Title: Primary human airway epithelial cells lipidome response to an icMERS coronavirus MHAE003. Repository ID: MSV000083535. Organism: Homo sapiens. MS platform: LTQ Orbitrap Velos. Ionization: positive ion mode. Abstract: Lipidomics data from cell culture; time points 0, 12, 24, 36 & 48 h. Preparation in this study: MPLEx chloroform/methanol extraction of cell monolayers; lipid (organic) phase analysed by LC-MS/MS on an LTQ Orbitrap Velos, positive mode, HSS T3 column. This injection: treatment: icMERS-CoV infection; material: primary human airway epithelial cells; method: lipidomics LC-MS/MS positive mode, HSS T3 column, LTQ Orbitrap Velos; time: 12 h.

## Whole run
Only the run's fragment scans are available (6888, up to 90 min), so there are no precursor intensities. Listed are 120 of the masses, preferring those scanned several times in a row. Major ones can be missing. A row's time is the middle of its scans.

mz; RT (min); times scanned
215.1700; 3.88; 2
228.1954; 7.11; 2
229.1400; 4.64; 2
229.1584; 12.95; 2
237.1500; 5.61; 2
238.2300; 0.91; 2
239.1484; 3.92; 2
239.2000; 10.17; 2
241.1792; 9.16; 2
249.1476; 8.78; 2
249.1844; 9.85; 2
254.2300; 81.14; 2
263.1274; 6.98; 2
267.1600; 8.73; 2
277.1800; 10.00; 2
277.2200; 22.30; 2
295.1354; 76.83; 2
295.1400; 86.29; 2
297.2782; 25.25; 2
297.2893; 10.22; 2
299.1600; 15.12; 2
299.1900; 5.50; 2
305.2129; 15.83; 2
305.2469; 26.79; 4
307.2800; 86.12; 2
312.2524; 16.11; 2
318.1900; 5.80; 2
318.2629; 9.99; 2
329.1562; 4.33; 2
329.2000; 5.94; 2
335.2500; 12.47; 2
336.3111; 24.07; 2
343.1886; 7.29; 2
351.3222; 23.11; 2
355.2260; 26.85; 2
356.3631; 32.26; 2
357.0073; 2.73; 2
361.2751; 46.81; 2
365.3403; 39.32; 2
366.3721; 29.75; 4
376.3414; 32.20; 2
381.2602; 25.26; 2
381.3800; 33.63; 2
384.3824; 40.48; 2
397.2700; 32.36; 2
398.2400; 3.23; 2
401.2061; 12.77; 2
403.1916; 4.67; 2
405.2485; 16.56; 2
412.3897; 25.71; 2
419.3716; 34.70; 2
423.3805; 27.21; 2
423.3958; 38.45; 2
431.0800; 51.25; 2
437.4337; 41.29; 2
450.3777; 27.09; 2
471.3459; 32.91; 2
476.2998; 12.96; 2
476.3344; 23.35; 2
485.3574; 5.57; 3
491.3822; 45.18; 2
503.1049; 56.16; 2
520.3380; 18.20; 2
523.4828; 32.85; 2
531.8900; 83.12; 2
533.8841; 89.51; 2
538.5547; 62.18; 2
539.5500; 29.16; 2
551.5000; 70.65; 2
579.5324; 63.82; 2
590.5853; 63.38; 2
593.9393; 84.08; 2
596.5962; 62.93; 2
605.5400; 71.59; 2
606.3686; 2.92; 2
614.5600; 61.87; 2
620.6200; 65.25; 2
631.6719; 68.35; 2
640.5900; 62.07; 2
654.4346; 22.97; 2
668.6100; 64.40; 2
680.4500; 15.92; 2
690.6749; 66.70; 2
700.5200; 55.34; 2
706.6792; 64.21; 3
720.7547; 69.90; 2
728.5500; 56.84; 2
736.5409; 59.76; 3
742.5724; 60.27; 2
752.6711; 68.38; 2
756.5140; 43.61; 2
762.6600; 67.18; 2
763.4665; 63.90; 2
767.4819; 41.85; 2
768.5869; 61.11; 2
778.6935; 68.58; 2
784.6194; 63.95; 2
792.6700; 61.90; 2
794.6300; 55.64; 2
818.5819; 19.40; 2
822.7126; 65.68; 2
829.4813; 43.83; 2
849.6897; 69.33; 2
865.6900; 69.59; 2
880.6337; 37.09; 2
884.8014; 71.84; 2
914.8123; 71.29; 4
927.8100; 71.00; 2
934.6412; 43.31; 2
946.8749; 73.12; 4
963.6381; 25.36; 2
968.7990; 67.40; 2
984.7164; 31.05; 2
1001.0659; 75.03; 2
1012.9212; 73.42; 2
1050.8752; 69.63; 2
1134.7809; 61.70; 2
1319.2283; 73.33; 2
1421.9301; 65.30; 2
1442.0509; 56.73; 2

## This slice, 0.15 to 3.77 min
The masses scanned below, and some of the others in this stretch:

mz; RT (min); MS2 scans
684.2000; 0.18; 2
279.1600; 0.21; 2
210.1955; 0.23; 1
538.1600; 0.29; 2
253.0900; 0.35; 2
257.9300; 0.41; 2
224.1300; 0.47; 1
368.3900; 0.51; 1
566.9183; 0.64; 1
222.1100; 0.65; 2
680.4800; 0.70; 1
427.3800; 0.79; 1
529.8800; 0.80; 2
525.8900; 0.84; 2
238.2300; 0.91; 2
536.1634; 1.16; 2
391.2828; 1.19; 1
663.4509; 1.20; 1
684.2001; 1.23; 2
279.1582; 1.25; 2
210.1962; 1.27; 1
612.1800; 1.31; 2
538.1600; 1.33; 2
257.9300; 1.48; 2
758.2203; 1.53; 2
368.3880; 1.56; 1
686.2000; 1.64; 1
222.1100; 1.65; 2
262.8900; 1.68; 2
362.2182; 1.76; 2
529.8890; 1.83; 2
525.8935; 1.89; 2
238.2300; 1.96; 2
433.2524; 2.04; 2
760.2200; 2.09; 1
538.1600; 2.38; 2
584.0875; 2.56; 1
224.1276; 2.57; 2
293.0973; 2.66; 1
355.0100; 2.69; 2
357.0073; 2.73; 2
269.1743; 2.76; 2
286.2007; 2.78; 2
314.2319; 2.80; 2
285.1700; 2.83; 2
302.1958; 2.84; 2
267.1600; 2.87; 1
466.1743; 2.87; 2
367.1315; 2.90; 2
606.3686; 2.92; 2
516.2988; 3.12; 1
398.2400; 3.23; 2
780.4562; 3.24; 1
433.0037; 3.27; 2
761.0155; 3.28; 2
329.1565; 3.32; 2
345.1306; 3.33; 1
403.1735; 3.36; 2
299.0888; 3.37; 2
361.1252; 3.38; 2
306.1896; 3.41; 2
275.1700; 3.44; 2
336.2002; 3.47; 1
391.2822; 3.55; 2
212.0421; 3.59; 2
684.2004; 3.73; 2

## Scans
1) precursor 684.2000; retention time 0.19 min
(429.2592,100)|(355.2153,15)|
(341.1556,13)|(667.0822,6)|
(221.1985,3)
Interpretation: Likely siloxane background ion. This scan alone may not settle the call. Estimated probability 0.93.

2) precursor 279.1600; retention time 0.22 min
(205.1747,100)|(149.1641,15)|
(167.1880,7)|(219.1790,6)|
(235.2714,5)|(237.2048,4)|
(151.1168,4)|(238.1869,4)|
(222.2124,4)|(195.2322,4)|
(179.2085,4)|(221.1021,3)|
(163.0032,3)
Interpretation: Ion formula C16H23O4+; adduct and structure open. This scan alone may not settle the call. Much of the strong signal is not assigned to this ion.

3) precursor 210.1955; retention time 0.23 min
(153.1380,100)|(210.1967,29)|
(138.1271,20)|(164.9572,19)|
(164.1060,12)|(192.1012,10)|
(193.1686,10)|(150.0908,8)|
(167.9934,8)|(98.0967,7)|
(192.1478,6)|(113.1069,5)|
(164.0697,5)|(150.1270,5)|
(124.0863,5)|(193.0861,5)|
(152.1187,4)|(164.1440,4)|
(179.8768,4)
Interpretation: Likely formula C12H23N3 ([M+H]+, ion C12H24N3+). This scan alone may not settle the call. Estimated probability 0.79.
Peaks: 98.0967 C6H12N+; 113.1069 C6H13N2+; 124.0863 C6H10N3+; 138.1271 C9H16N+; 150.1270 C10H16N+; 152.1187 C8H14N3+; 153.1380 C9H17N2+; 193.1686 C12H21N2+; 210.1967 precursor

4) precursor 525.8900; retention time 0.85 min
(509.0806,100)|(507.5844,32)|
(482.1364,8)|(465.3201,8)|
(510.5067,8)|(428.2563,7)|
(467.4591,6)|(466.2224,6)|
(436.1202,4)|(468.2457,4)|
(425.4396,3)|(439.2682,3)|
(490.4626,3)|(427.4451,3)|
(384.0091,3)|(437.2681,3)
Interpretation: Likely inorganic or metal-containing ion. This scan alone may not settle the call. Estimated probability 0.73.

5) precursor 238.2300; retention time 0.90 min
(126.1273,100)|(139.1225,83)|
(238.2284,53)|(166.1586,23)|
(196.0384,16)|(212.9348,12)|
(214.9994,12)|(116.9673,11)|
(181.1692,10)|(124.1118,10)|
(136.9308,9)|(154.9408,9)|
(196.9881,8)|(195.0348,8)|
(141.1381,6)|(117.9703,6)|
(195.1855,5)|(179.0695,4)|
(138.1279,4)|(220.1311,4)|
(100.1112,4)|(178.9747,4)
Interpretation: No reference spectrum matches. Formula: undetermined.

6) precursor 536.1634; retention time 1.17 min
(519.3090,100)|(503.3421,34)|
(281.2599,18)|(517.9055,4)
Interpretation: Likely siloxane background ion. This scan alone may not settle the call. Estimated probability 0.93.

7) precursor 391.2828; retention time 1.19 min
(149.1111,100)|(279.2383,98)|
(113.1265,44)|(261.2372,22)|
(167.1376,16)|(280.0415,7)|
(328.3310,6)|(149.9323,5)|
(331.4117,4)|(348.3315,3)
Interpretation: Tentative composition C24H39O4+. This scan alone may not settle the call. Much of the strong signal is not assigned to this ion.

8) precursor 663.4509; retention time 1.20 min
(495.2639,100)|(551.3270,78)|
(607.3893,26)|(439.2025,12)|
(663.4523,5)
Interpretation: [M+H]+ of C42H63O4P, probably Tris(2,4-di-tert-butylphenyl)phosphate, CC(C)(C)c1ccc(OP(=O)(Oc2ccc(C(C)(C)C)cc2C(C)(C)C)Oc2ccc(C(C)(C)C)cc2C(C)(C)C)c(C(C)(C)C)c1. Estimated probability 0.80.
Structure candidates for C42H63O4P [M+H]+, most likely first: Tris(2,4-di-tert-butylphenyl)phosphate, CC(C)(C)c1ccc(OP(=O)(Oc2ccc(C(C)(C)C)cc2C(C)(C)C)Oc2ccc(C(C)(C)C)cc2C(C)(C)C)c(C(C)(C)C)c1: 0.80; tris(3,5-ditert-butylphenyl) phosphate, CC(C)(C)c1cc(OP(=O)(Oc2cc(C(C)(C)C)cc(C(C)(C)C)c2)Oc2cc(C(C)(C)C)cc(C(C)(C)C)c2)cc(C(C)(C)C)c1: 0.04; other: 0.16
Peaks: 439.2025 C26H32O4P+; 495.2639 C30H40O4P+; 551.3270 C34H48O4P+; 607.3893 C38H56O4P+; 663.4523 precursor

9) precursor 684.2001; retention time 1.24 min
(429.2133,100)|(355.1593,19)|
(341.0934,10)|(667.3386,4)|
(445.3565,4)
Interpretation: Likely siloxane background ion. This scan alone may not settle the call. Estimated probability 0.93.

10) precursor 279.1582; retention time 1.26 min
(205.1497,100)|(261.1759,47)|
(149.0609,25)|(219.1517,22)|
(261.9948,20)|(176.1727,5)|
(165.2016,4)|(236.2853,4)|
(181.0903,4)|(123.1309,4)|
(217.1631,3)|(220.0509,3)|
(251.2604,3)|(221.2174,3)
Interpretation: Ion formula C16H23O4+; adduct and structure open. This scan alone may not settle the call. Much of the strong signal is not assigned to this ion.

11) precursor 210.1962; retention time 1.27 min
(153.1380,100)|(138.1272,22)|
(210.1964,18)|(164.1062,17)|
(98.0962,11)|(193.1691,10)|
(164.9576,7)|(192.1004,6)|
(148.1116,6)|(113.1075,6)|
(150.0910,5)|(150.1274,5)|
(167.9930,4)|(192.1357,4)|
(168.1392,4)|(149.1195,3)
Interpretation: Likely formula C12H23N3 ([M+H]+, ion C12H24N3+). Estimated probability 0.83.
Peaks: 98.0962 C6H12N+; 113.1075 C6H13N2+; 138.1272 C9H16N+; 150.1274 C10H16N+; 153.1380 C9H17N2+; 193.1691 C12H21N2+; 210.1964 precursor

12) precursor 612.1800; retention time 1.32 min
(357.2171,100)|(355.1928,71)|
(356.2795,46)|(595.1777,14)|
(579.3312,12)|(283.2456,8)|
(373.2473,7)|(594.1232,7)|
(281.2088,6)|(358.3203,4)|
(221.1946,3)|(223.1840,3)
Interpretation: Likely siloxane background ion. This scan alone may not settle the call. Estimated probability 0.82.

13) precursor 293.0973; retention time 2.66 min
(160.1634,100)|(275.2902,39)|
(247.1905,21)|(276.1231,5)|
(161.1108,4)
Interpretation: Ion formula C10H17N2O8+; adduct and structure open. This scan alone may not settle the call. Much of the strong signal is not assigned to this ion.

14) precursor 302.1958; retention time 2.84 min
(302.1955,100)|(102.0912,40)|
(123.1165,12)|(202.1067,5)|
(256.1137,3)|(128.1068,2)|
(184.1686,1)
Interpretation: Tentatively CC1(C)CC(OC(=O)CCC(=O)O)CC(C)(C)N1CCO or a related isomer (C15H27NO5, [M+H]+). Estimated probability 0.50.
Peaks: 102.0912 C5H12NO+; 123.1165 C9H15+; 128.1068 C7H14NO+; 202.1067 C9H16NO4+; 302.1955 precursor

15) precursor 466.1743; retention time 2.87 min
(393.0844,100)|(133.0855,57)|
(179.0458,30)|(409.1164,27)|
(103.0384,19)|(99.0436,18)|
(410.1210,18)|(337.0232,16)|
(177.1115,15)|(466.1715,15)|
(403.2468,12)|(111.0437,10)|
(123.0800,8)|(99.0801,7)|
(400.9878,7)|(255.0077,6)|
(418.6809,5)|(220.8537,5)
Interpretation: Tentative composition C19H34NO8P2+. This ion alone may not settle the call. Estimated probability 0.50.
Peaks: 99.0436 C5H7O2+; 99.0801 C6H11O+; 103.0384 C4H7O3+; 111.0437 C6H7O2+; 123.0800 C8H11O+; 133.0855 C6H13O3+; 177.1115 C8H17O4+; 179.0458 C6H12O4P+; 337.0232 C11H15O8P2+; 393.0844 C15H23O8P2+; 409.1164 C16H27O8P2+; 466.1715 precursor

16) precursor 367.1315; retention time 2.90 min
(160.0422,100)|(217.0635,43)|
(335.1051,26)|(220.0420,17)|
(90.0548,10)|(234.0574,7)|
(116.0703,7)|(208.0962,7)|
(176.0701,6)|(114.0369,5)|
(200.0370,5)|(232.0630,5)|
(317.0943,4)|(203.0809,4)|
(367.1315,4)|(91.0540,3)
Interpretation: [M+H]+ of C17H22N2O5S, probably COC(=O)C(NC(=O)Cc1ccccc1)C1NC(C(=O)O)C(C)(C)S1. Estimated probability 0.72.
Structure candidates for C17H22N2O5S [M+H]+, most likely first: COC(=O)C(NC(=O)Cc1ccccc1)C1NC(C(=O)O)C(C)(C)S1: 0.72; other: 0.28
Peaks: 90.0548 C3H8NO2+; 114.0369 C5H8NS+; 116.0703 C5H10NO2+; 160.0422 C6H10NO2S+ (*C1NC(C(=O)O)C(C)(C)S1); 176.0701 C10H10NO2+; 200.0370 C8H10NO3S+; 203.0809 C11H11N2O2+; 208.0962 C11H14NO3+ (*C(NC(=O)Cc1ccccc1)C(=O)OC); 220.0420 C11H10NO2S+; 232.0630 C9H14NO4S+ (*C(C(=O)OC)C1NC(C(=O)O)C(C)(C)S1); 234.0574 C12H12NO2S+; 317.0943 C16H17N2O3S+; 335.1051 C16H19N2O4S+; 367.1315 precursor

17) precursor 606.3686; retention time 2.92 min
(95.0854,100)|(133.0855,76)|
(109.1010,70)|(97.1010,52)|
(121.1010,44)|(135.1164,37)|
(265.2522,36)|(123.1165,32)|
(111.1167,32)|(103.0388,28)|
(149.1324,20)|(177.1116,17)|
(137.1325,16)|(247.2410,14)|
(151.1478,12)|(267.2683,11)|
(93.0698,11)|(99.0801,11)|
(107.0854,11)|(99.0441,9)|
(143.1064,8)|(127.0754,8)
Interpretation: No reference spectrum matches. Formula: undetermined. Low-mass fragments fit 151.1478 C11H19+, 149.1324 C11H17+, 137.1325 C10H17+, 135.1164 C10H15+, 127.0754 C7H11O2+, 123.1165 C9H15+, 121.1010 C9H13+, 111.1167 C8H15+, 109.1010 C8H13+, 107.0854 C8H11+, 103.0388 C4H7O3+, 99.0441 C5H7O2+, 97.1010 C7H13+, 95.0854 C7H11+, 93.0698 C7H9+.

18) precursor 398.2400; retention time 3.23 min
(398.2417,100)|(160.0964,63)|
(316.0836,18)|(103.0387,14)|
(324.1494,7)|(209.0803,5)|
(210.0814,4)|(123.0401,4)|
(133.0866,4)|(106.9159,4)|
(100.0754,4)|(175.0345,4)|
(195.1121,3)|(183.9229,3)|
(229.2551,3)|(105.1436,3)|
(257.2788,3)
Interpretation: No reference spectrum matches. Formula: undetermined. Low-mass fragments fit 133.0866 C6H13O3+, 103.0387 C4H7O3+.

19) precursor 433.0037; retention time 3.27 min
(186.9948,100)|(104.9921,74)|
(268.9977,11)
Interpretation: Probably not a sample metabolite as such: salt cluster ion, C10H15O10Na6+. Estimated probability 0.87.

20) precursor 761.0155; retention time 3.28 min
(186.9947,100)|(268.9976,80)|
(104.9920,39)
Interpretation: Probably not a sample metabolite as such: salt cluster ion, C18H27O18Na10+. Estimated probability 0.85.

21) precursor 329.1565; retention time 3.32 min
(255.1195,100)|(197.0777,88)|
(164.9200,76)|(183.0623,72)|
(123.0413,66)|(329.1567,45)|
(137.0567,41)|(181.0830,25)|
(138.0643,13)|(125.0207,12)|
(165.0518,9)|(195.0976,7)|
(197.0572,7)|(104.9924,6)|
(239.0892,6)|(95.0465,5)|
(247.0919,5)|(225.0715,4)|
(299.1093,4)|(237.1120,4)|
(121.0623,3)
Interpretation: Tentative composition C14H26NaO7+. This scan alone may not settle the call. Estimated probability 0.70.
Peaks: 95.0465 C4H8NaO+; 123.0413 C5H8NaO2+; 125.0207 C4H6NaO3+; 137.0567 C6H10NaO2+; 165.0518 C7H10NaO3+; 181.0830 C8H14NaO3+; 183.0623 C7H12NaO4+; 195.0976 C9H16NaO3+; 197.0777 C8H14NaO4+; 225.0715 C9H14NaO5+; 237.1120 C13H17O4+; 239.0892 C10H16NaO5+; 255.1195 C11H20NaO5+; 299.1093 C12H20NaO7+; 329.1567 precursor

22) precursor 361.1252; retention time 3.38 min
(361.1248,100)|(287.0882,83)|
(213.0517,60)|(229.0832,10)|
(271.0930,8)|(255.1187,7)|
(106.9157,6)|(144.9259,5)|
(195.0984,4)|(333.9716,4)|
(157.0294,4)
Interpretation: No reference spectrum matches. Tentative formulas, best first: C17H22NaO7+, score 0.35. Neutral losses: C5H8O4 to 229.0832.

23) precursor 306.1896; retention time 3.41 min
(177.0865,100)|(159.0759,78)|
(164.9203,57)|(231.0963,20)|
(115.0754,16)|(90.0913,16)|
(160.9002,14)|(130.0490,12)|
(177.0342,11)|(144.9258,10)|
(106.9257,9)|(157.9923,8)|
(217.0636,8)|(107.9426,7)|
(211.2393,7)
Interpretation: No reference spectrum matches. Formula: undetermined. Low-mass fragments fit 130.0490 C5H8NO3+, 115.0754 C6H11O2+, 90.0913 C4H12NO+.

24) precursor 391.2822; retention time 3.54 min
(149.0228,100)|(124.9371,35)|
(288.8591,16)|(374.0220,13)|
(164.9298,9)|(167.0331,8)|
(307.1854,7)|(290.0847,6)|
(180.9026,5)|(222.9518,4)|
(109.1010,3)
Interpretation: Tentative composition C24H39O4+. This scan alone may not settle the call. Estimated probability 0.69.
Peaks: 149.0228 C8H5O3+; 167.0331 C8H7O4+

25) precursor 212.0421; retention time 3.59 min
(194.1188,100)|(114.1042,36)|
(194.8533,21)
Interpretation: Ion formula C4H11N3O5P+; adduct and structure open. This scan alone may not settle the call. Much of the strong signal is not assigned to this ion.

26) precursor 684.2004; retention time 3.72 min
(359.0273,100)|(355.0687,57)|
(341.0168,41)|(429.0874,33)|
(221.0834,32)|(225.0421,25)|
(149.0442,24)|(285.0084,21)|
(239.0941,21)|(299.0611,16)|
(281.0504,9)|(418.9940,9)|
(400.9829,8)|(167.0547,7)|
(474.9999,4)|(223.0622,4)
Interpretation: Likely siloxane background ion. Estimated probability 0.95.

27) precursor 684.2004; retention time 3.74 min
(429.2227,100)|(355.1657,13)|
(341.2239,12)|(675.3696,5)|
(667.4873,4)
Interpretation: Likely siloxane background ion. This scan alone may not settle the call. Estimated probability 0.93.

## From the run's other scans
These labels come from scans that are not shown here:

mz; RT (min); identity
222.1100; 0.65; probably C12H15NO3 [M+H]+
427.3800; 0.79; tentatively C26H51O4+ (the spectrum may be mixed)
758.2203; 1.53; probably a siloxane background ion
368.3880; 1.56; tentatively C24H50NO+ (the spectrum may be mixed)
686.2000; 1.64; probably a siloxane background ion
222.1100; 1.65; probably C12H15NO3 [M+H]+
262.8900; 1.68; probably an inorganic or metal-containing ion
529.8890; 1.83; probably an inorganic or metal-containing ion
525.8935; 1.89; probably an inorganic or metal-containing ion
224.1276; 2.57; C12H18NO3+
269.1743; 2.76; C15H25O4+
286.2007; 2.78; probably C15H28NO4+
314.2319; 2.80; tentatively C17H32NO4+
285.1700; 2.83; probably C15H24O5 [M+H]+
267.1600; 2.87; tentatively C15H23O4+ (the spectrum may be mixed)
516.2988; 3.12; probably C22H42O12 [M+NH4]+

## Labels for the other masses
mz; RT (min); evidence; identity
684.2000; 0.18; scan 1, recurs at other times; probably a siloxane background ion (perhaps background, or a peak's tail)
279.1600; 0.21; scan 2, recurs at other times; probably C16H23O4+ (the spectrum may be mixed) (perhaps background, or a peak's tail)
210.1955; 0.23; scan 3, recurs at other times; probably C12H23N3 [M+H]+ (perhaps background, or a peak's tail)
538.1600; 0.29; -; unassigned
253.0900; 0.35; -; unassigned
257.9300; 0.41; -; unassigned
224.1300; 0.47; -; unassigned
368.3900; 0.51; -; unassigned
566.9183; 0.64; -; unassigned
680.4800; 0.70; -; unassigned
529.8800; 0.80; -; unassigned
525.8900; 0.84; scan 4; probably an inorganic or metal-containing ion
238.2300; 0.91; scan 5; unassigned
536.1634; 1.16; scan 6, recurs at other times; probably a siloxane background ion (perhaps background, or a peak's tail)
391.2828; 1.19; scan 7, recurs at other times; tentatively C24H39O4+ (the spectrum may be mixed) (perhaps background, or a peak's tail)
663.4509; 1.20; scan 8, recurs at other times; likely Tris(2,4-di-tert-butylphenyl)phosphate, C42H63O4P [M+H]+, usually a lab contaminant (perhaps background, or a peak's tail)
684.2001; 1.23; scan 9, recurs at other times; probably a siloxane background ion (perhaps background, or a peak's tail)
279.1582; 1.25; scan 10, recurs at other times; probably C16H23O4+ (the spectrum may be mixed) (perhaps background, or a peak's tail)
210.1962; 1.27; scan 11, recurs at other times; probably C12H23N3 [M+H]+ (perhaps background, or a peak's tail)
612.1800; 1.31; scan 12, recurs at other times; probably a siloxane background ion (perhaps background, or a peak's tail)
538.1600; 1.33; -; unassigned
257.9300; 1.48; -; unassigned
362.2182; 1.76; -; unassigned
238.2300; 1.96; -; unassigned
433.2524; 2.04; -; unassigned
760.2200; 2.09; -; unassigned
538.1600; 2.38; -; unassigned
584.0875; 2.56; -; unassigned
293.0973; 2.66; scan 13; probably C10H17N2O8+ (the spectrum may be mixed)
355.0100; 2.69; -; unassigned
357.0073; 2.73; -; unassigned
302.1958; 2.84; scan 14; tentatively CC1(C)CC(OC(=O)CCC(=O)O)CC(C)(C)N1CCO or an isomer, C15H27NO5 [M+H]+, usually a lab contaminant
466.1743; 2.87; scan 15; tentatively C19H34NO8P2+
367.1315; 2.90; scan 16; likely COC(=O)C(NC(=O)Cc1ccccc1)C1NC(C(=O)O)C(C)(C)S1, C17H22N2O5S [M+H]+
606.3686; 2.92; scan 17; unassigned
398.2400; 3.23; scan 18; unassigned
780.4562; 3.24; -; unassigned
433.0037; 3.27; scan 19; probably a salt cluster ion
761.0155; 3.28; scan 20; probably a salt cluster ion
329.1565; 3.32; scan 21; tentatively C14H26NaO7+
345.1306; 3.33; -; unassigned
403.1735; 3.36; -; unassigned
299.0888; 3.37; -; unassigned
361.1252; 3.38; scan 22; unassigned
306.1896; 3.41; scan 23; unassigned
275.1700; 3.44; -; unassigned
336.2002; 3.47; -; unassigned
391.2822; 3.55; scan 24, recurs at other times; tentatively C24H39O4+ (perhaps background, or a peak's tail)
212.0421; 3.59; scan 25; probably C4H11N3O5P+ (the spectrum may be mixed)
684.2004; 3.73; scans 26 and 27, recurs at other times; probably a siloxane background ion (perhaps background, or a peak's tail)